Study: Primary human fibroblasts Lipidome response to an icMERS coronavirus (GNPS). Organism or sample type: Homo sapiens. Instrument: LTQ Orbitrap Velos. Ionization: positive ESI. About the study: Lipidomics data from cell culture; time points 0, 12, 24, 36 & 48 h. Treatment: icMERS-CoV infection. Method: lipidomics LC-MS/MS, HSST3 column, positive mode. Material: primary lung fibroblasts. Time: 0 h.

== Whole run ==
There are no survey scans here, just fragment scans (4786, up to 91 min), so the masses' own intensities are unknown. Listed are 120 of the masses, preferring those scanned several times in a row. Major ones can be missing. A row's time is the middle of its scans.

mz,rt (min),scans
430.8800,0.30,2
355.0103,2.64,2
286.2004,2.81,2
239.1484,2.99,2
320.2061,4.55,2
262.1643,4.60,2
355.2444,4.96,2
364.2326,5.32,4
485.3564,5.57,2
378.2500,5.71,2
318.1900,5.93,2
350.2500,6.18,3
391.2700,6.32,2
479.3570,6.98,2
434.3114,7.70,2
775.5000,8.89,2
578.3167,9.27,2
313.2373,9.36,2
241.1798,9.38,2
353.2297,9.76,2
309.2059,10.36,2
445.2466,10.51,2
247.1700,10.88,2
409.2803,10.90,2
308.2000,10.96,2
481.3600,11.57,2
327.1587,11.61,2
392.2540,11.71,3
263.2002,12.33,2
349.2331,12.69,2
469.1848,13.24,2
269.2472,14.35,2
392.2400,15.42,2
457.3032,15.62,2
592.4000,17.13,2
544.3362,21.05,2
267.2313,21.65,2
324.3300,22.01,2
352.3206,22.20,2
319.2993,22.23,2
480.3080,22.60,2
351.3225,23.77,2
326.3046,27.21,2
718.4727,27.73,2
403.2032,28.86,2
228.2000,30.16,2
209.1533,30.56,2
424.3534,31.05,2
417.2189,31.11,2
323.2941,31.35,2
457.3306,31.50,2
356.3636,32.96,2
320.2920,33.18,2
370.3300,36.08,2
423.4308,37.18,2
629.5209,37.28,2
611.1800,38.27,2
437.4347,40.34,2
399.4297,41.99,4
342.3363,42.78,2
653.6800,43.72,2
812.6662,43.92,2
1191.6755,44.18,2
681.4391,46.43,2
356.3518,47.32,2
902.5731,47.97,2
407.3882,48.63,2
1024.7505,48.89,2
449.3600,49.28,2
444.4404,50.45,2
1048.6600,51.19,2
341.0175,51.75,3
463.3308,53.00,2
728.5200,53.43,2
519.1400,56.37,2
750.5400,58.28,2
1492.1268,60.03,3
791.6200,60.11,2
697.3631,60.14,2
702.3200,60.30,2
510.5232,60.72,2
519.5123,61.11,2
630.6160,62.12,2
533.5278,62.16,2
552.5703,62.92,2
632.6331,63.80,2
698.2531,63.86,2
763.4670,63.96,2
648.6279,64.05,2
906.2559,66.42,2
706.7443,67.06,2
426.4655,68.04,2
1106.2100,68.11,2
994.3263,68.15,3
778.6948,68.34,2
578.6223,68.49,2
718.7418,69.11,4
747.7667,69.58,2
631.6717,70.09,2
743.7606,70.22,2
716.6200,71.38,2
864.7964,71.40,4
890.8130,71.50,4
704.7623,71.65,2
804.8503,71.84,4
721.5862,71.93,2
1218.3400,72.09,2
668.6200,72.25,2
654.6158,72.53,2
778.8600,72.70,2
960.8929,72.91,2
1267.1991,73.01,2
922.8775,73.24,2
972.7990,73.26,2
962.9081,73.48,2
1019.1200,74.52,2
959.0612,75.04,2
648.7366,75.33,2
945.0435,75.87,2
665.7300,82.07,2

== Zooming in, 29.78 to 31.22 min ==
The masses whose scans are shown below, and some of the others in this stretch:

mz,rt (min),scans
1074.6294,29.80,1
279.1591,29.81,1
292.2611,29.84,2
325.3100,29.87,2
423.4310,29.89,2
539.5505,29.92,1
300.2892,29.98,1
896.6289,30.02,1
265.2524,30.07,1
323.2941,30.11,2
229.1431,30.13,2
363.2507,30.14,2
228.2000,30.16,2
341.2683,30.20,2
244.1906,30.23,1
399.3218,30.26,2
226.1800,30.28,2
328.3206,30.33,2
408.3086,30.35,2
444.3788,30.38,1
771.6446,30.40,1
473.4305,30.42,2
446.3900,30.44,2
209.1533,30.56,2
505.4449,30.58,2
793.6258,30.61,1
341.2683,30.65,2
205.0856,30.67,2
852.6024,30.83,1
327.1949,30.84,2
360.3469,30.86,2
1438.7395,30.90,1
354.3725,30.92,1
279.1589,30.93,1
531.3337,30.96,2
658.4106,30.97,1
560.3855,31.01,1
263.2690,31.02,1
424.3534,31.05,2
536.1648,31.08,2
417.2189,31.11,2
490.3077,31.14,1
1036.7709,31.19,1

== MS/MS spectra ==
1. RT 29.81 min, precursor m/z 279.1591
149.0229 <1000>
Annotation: [M+H]+ of C16H22O4; a weak lead is Dibutyl phthalate, CCCCOC(=O)c1ccccc1C(=O)OCCCC or something close to it. Estimated probability 0.52. Likely class: Benzene and substituted derivatives.
Peaks: m/z 149.0229 C8H5O3+

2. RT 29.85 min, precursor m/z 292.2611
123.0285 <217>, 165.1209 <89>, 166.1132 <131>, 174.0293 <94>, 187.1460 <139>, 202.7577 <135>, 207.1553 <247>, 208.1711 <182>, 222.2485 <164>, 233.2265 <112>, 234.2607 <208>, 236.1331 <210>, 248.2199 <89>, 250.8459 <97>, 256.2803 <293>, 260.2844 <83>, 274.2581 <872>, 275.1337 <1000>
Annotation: Not annotated.

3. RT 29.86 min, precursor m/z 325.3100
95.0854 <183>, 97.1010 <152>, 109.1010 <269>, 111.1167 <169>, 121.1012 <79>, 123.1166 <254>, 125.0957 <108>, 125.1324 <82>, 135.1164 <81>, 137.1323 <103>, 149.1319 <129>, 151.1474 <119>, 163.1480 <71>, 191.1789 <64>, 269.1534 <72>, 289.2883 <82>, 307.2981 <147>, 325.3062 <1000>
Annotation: Likely formula C21H40O2 ([M+H]+, ion C21H41O2+). Estimated probability 0.91.
Peaks: m/z 95.0854 C7H11+; m/z 97.1010 C7H13+; m/z 109.1010 C8H13+; m/z 111.1167 C8H15+; m/z 121.1012 C9H13+; m/z 123.1166 C9H15+; m/z 125.0957 C8H13O+; m/z 125.1324 C9H17+; m/z 135.1164 C10H15+; m/z 137.1323 C10H17+; m/z 149.1319 C11H17+; m/z 151.1474 C11H19+; m/z 163.1480 C12H19+; m/z 289.2883 C21H37+ (loss of 2 H2O); m/z 307.2981 C21H39O+ (loss of H2O); m/z 325.3062 precursor

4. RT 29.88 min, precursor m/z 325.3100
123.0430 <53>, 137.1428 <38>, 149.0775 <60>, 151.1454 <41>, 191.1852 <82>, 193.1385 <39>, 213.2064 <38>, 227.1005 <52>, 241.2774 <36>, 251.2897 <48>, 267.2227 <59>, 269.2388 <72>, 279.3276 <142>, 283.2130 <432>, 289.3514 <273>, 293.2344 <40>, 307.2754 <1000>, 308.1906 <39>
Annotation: The ion is C21H41O2+. A better scan would help confirm this. Some main peaks are unassigned, so the spectrum may be mixed.

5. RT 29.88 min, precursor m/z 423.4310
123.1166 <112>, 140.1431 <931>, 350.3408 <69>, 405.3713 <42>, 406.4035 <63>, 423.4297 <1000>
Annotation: Likely formula C27H54N2O ([M+H]+, ion C27H55N2O+). Estimated probability 0.99. Likely class: Fatty Acyls.
Structure candidates for C27H54N2O [M+H]+, most likely first: 0.57 N-(2,2,6,6-tetramethylpiperidin-4-yl)octadecanamide, CCCCCCCCCCCCCCCCCC(=O)NC1CC(C)(C)NC(C)(C)C1; 0.43 other
Peaks: m/z 123.1166 C9H15+; m/z 140.1431 C9H18N+; m/z 350.3408 C23H44NO+ (loss of C4H11N); m/z 406.4035 C27H52NO+ (loss of NH3); m/z 423.4297 precursor

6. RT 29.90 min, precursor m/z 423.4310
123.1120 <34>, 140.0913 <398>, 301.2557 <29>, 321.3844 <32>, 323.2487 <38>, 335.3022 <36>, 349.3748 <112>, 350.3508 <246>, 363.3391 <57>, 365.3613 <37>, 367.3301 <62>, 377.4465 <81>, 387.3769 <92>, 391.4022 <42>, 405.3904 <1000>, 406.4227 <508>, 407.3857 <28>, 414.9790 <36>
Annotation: The ion is C27H55N2O+. A better scan would help confirm this. Some main peaks are unassigned, so the spectrum may be mixed.

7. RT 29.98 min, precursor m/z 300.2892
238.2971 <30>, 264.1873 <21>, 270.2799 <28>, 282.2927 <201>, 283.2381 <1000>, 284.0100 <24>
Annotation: The ion is C18H38NO2+. A better scan would help confirm this. Some main peaks are unassigned, so the spectrum may be mixed.

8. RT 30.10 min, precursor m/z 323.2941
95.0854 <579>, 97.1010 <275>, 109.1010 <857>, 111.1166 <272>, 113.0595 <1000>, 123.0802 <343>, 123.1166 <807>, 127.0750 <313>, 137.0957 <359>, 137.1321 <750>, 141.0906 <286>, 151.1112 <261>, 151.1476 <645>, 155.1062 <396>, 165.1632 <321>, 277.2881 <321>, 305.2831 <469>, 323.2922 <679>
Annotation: Likely formula C21H38O2 ([M+H]+, ion C21H39O2+). Estimated probability 0.81.
Peaks: m/z 95.0854 C7H11+; m/z 97.1010 C7H13+; m/z 109.1010 C8H13+; m/z 111.1166 C8H15+; m/z 113.0595 C6H9O2+; m/z 123.0802 C8H11O+; m/z 123.1166 C9H15+; m/z 127.0750 C7H11O2+; m/z 137.0957 C9H13O+; m/z 137.1321 C10H17+; m/z 141.0906 C8H13O2+; m/z 151.1112 C10H15O+; m/z 151.1476 C11H19+; m/z 155.1062 C9H15O2+; m/z 165.1632 C12H21+; m/z 277.2881 C20H37+ (loss of CH2O2); m/z 305.2831 C21H37O+ (loss of H2O); m/z 323.2922 precursor

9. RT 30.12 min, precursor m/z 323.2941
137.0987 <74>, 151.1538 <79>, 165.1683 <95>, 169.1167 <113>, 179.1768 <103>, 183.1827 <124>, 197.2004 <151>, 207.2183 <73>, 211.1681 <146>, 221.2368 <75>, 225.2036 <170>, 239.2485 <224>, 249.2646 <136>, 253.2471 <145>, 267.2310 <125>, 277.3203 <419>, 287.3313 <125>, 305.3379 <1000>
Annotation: The ion is C21H39O2+. A better scan would help confirm this. Some main peaks are unassigned, so the spectrum may be mixed.

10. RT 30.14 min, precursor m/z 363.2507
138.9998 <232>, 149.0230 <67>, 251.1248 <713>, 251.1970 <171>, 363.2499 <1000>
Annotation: Likely Bis(2-ethylhexyl), CCCCC(CC)COC(=O)C=CC(=O)OCC(CC)CCCC or a close isomer (C20H36O4, [M+Na]+). Estimated probability 0.76. Likely class: Fatty Acyls.
Structure candidates for C20H36O4 [M+Na]+, most likely first: 0.38 Bis(2-ethylhexyl), CCCCC(CC)COC(=O)C=CC(=O)OCC(CC)CCCC; 0.07 2-Butenedioic acid (2Z)-, dioctyl ester, CCCCCCCCOC(=O)C=CC(=O)OCCCCCCCC; 0.03 bis(6-methylheptyl) (Z)-but-2-enedioate, CC(C)CCCCCOC(=O)C=CC(=O)OCCCCCC(C)C; 0.52 other
Peaks: m/z 138.9998 C4H4NaO4+; m/z 251.1248 C12H20NaO4+; m/z 251.1970 C14H28NaO2+; m/z 363.2499 precursor

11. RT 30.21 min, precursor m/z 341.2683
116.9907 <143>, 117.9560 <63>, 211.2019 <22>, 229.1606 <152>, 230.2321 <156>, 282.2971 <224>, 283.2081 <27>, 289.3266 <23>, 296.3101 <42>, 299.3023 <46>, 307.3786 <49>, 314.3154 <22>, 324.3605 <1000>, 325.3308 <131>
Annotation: Comes out with scan 10, and together they fit one molecule, C20H36O4, as [M+Na]+ there and [M+H]+ here. The ion is then C20H37O4+.

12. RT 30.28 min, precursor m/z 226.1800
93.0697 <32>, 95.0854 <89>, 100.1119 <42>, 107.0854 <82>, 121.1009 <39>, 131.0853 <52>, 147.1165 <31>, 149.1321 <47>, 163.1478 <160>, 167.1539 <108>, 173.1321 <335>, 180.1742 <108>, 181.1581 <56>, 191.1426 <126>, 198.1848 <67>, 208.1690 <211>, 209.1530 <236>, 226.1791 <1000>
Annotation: The ion is C13H24NO2+. Estimated probability 1.00.
Peaks: m/z 93.0697 C7H9+; m/z 95.0854 C7H11+; m/z 100.1119 C6H14N+; m/z 107.0854 C8H11+; m/z 121.1009 C9H13+; m/z 131.0853 C10H11+; m/z 147.1165 C11H15+; m/z 149.1321 C11H17+ (loss of C2H7NO2); m/z 163.1478 C12H19+ (loss of CH5NO2); m/z 173.1321 C13H17+ (loss of 2 H2O + NH3); m/z 180.1742 C12H22N+ (loss of CH2O2); m/z 181.1581 C12H21O+ (loss of CH3NO); m/z 191.1426 C13H19O+ (loss of H2O + NH3); m/z 198.1848 C12H24NO+ (loss of CO); m/z 208.1690 C13H22NO+ (loss of H2O); m/z 209.1530 C13H21O2+ (loss of NH3); m/z 226.1791 precursor

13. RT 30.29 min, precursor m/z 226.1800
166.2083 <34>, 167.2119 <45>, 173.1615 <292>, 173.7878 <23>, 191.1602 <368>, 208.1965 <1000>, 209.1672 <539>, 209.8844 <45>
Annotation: Ion formula probably C13H24NO2+. A better scan would help confirm this. Some main peaks are unassigned, so the spectrum may be mixed.

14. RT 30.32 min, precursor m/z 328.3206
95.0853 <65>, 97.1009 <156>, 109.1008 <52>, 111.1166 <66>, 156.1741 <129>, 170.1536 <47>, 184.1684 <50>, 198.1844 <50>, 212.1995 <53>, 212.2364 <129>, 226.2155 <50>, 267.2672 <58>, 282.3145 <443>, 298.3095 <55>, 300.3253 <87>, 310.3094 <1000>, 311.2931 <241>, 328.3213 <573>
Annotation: Likely formula C20H41NO2 ([M+H]+, ion C20H42NO2+). Estimated probability 1.00.
Structure candidates for C20H41NO2 [M+H]+, most likely first: 0.17 NAE 18:0, CCCCCCCCCCCCCCCCCC(=O)NCCO; 0.03 N-(hydroxymethyl)-N-methyloctadecanamide, CCCCCCCCCCCCCCCCCC(=O)N(C)CO; 0.80 other
Peaks: m/z 95.0853 C7H11+; m/z 97.1009 C7H13+; m/z 109.1008 C8H13+; m/z 111.1166 C8H15+; m/z 156.1741 C10H22N+; m/z 170.1536 C10H20NO+; m/z 184.1684 C11H22NO+; m/z 198.1844 C12H24NO+; m/z 212.1995 C13H26NO+; m/z 212.2364 C14H30N+; m/z 226.2155 C14H28NO+; m/z 267.2672 C18H35O+ (loss of C2H7NO); m/z 282.3145 C19H40N+ (loss of CH2O2); m/z 298.3095 C19H40NO+ (loss of CH2O); m/z 300.3253 C19H42NO+ (loss of CO); m/z 310.3094 C20H40NO+ (loss of H2O); m/z 311.2931 C20H39O2+ (loss of NH3); m/z 328.3213 precursor

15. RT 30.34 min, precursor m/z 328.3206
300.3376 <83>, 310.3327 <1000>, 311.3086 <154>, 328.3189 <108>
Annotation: The ion is C20H42NO2+. Some main peaks are unassigned, so the spectrum may be mixed.

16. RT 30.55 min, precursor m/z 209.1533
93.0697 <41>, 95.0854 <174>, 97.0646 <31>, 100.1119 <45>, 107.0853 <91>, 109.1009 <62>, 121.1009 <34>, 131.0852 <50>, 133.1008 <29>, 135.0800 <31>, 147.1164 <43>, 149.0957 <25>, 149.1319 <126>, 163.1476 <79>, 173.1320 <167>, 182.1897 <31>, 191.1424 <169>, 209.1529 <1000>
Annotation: The ion is C13H21O2+. Estimated probability 1.00.
Peaks: m/z 93.0697 C7H9+; m/z 95.0854 C7H11+; m/z 97.0646 C6H9O+; m/z 107.0853 C8H11+; m/z 109.1009 C8H13+; m/z 121.1009 C9H13+ (loss of C4H8O2); m/z 131.0852 C10H11+; m/z 133.1008 C10H13+ (loss of C3H8O2); m/z 135.0800 C9H11O+ (loss of C4H10O); m/z 147.1164 C11H15+ (loss of C2H6O2); m/z 149.0957 C10H13O+ (loss of C3H8O); m/z 149.1319 C11H17+ (loss of C2H4O2); m/z 163.1476 C12H19+ (loss of CH2O2); m/z 173.1320 C13H17+ (loss of 2 H2O); m/z 191.1424 C13H19O+ (loss of H2O); m/z 209.1529 precursor

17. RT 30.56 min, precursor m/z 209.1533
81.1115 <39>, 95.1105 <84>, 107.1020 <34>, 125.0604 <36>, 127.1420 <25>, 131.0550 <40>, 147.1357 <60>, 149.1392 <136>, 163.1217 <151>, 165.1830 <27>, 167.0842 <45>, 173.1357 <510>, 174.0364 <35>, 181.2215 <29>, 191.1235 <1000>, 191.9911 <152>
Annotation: The ion is C13H21O2+. A better scan would help confirm this. Some main peaks are unassigned, so the spectrum may be mixed.

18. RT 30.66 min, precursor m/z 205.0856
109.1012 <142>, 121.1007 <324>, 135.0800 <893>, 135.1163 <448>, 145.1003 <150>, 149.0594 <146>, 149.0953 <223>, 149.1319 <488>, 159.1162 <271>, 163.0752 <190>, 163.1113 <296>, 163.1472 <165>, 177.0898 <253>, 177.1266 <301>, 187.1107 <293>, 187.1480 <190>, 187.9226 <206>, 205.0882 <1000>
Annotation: The ion is C12H13O3+.

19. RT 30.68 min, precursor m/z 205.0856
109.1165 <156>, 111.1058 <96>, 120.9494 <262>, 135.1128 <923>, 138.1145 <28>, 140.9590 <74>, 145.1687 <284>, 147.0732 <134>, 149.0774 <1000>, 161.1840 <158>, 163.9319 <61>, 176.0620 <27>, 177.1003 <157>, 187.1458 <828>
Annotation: The ion is C12H13O3+. A better scan would help confirm this. Some main peaks are unassigned, so the spectrum may be mixed.

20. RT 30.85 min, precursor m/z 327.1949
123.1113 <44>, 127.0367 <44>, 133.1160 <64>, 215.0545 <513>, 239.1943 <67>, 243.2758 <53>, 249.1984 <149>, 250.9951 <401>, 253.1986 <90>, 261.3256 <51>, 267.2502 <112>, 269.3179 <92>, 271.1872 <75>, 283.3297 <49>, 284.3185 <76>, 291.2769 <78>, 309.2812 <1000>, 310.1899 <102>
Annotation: The ion is C21H27O3+. A better scan would help confirm this.

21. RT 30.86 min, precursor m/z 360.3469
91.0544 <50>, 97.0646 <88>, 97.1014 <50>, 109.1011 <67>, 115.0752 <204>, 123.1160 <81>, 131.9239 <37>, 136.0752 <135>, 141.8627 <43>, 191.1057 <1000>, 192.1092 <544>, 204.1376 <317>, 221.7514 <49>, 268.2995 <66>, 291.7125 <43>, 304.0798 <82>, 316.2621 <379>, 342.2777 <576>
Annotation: By mass alone: 109.1011 C8H13+, 91.0544 C7H7+.

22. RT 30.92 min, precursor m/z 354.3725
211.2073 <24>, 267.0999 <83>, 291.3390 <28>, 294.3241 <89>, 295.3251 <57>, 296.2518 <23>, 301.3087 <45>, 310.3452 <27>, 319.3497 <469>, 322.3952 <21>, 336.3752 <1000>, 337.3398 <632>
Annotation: Ion formula probably C23H48NO+. A better scan would help confirm this. Some main peaks are unassigned, so the spectrum may be mixed.

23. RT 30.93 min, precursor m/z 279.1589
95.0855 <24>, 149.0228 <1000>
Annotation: [M+H]+ of C16H22O4; a weak lead is Dibutyl phthalate, CCCCOC(=O)c1ccccc1C(=O)OCCCC or something close to it. Estimated probability 0.52. Likely class: Benzene and substituted derivatives.
Peaks: m/z 149.0228 C8H5O3+

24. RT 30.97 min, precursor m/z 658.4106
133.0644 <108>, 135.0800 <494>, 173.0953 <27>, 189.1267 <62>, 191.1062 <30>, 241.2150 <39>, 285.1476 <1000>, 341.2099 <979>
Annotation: Likely formula C41H52O6 ([M+NH4]+, ion C41H56NO6+). Estimated probability 0.87. Likely class: Benzene and substituted derivatives.
Structure candidates for C41H52O6 [M+NH4]+, most likely first: 0.22 CC(C)(C)c1ccc(OCC(O)COc2ccc(C(C)(C)c3ccc(OCC(O)COc4ccc(C(C)(C)C)cc4)cc3)cc2)cc1 (in silico); 0.78 other
Peaks: m/z 133.0644 C9H9O+; m/z 135.0800 C9H11O+; m/z 189.1267 C13H17O+; m/z 285.1476 C18H21O3+; m/z 341.2099 C22H29O3+

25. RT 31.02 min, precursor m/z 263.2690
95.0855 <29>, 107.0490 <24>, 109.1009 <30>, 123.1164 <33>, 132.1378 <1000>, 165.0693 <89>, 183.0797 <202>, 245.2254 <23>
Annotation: Ion formula probably C14H35N2O2+. Estimated probability 0.84.
Peaks: m/z 132.1378 C7H18NO+

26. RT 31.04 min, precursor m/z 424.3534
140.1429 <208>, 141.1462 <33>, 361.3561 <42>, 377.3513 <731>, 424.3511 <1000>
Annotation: By mass alone: 140.1429 C9H18N+. Ranked ion formulas (unconfirmed): C24H46N3O3+, score 0.32.

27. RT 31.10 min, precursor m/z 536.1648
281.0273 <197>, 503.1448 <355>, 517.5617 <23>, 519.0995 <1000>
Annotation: Likely siloxane background ion. A better scan would help confirm this. Estimated probability 0.93.

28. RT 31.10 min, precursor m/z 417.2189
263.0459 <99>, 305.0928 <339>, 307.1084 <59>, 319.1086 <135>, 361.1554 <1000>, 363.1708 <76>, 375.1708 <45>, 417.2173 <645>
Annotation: Precursor loses C4H8 to 361.1554. Ranked ion formulas (unconfirmed): C23H33N2O3S+, score 0.17.

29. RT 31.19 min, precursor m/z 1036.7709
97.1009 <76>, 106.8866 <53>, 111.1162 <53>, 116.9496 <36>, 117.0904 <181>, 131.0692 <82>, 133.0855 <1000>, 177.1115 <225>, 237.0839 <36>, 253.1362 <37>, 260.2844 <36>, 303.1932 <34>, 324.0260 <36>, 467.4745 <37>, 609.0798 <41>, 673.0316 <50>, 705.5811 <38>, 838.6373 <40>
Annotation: Likely formula C52H106O18 ([M+NH4]+, ion C52H110NO18+). Estimated probability 0.75.
Peaks: m/z 97.1009 C7H13+; m/z 111.1162 C8H15+; m/z 117.0904 C6H13O2+; m/z 131.0692 C6H11O3+; m/z 133.0855 C6H13O3+; m/z 177.1115 C8H17O4+

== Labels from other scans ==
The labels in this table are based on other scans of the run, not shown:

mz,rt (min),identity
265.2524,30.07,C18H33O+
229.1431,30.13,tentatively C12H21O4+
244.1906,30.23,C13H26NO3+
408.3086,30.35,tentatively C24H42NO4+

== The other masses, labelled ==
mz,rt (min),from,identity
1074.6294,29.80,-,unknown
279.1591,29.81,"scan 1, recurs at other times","tentatively Dibutyl phthalate or an isomer, C16H22O4 [M+H]+, usually a lab contaminant (perhaps background, or a peak's tail)"
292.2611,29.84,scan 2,unknown
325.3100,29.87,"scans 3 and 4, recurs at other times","probably C21H40O2 [M+H]+ (perhaps background, or a peak's tail)"
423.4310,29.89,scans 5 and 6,probably C27H54N2O [M+H]+
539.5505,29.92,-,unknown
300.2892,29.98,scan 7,probably C18H38NO2+ (the spectrum may be mixed)
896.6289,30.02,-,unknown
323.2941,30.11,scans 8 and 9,probably C21H38O2 [M+H]+
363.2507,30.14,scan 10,"likely Bis(2-ethylhexyl) or an isomer, C20H36O4 [M+Na]+, usually a lab contaminant"
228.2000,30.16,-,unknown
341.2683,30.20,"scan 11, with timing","probably [M+H]+ of the molecule that gives 363.2507 (likely Bis(2-ethylhexyl) or an isomer), usually a lab contaminant"
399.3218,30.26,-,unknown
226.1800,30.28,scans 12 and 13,C13H24NO2+
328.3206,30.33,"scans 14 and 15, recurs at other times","probably C20H41NO2 [M+H]+ (perhaps background, or a peak's tail)"
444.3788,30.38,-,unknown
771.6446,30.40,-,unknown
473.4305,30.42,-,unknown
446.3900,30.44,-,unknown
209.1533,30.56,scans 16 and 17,C13H21O2+
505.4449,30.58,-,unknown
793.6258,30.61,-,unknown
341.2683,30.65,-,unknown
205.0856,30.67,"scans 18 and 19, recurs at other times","probably C12H13O3+ (perhaps background, or a peak's tail)"
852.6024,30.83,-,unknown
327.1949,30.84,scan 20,probably C21H27O3+
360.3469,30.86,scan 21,unknown
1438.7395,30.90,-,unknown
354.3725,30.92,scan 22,tentatively C23H48NO+ (the spectrum may be mixed)
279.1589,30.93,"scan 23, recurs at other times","tentatively Dibutyl phthalate or an isomer, C16H22O4 [M+H]+, usually a lab contaminant (perhaps background, or a peak's tail)"
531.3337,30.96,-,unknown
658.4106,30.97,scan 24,probably C41H52O6 [M+NH4]+
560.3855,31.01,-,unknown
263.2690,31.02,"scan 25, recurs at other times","tentatively C14H35N2O2+ (perhaps background, or a peak's tail)"
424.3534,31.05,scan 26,unknown
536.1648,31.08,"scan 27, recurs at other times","probably a siloxane background ion (perhaps background, or a peak's tail)"
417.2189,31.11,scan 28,unknown
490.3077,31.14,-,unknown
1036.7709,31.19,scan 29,probably C52H106O18 [M+NH4]+

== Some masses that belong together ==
- At 30.14 min, 2 masses probably come from one molecule, likely Bis(2-ethylhexyl) or an isomer (C20H36O4), usually a lab contaminant: 363.2507 [M+Na]+ and 341.2683 [M+H]+.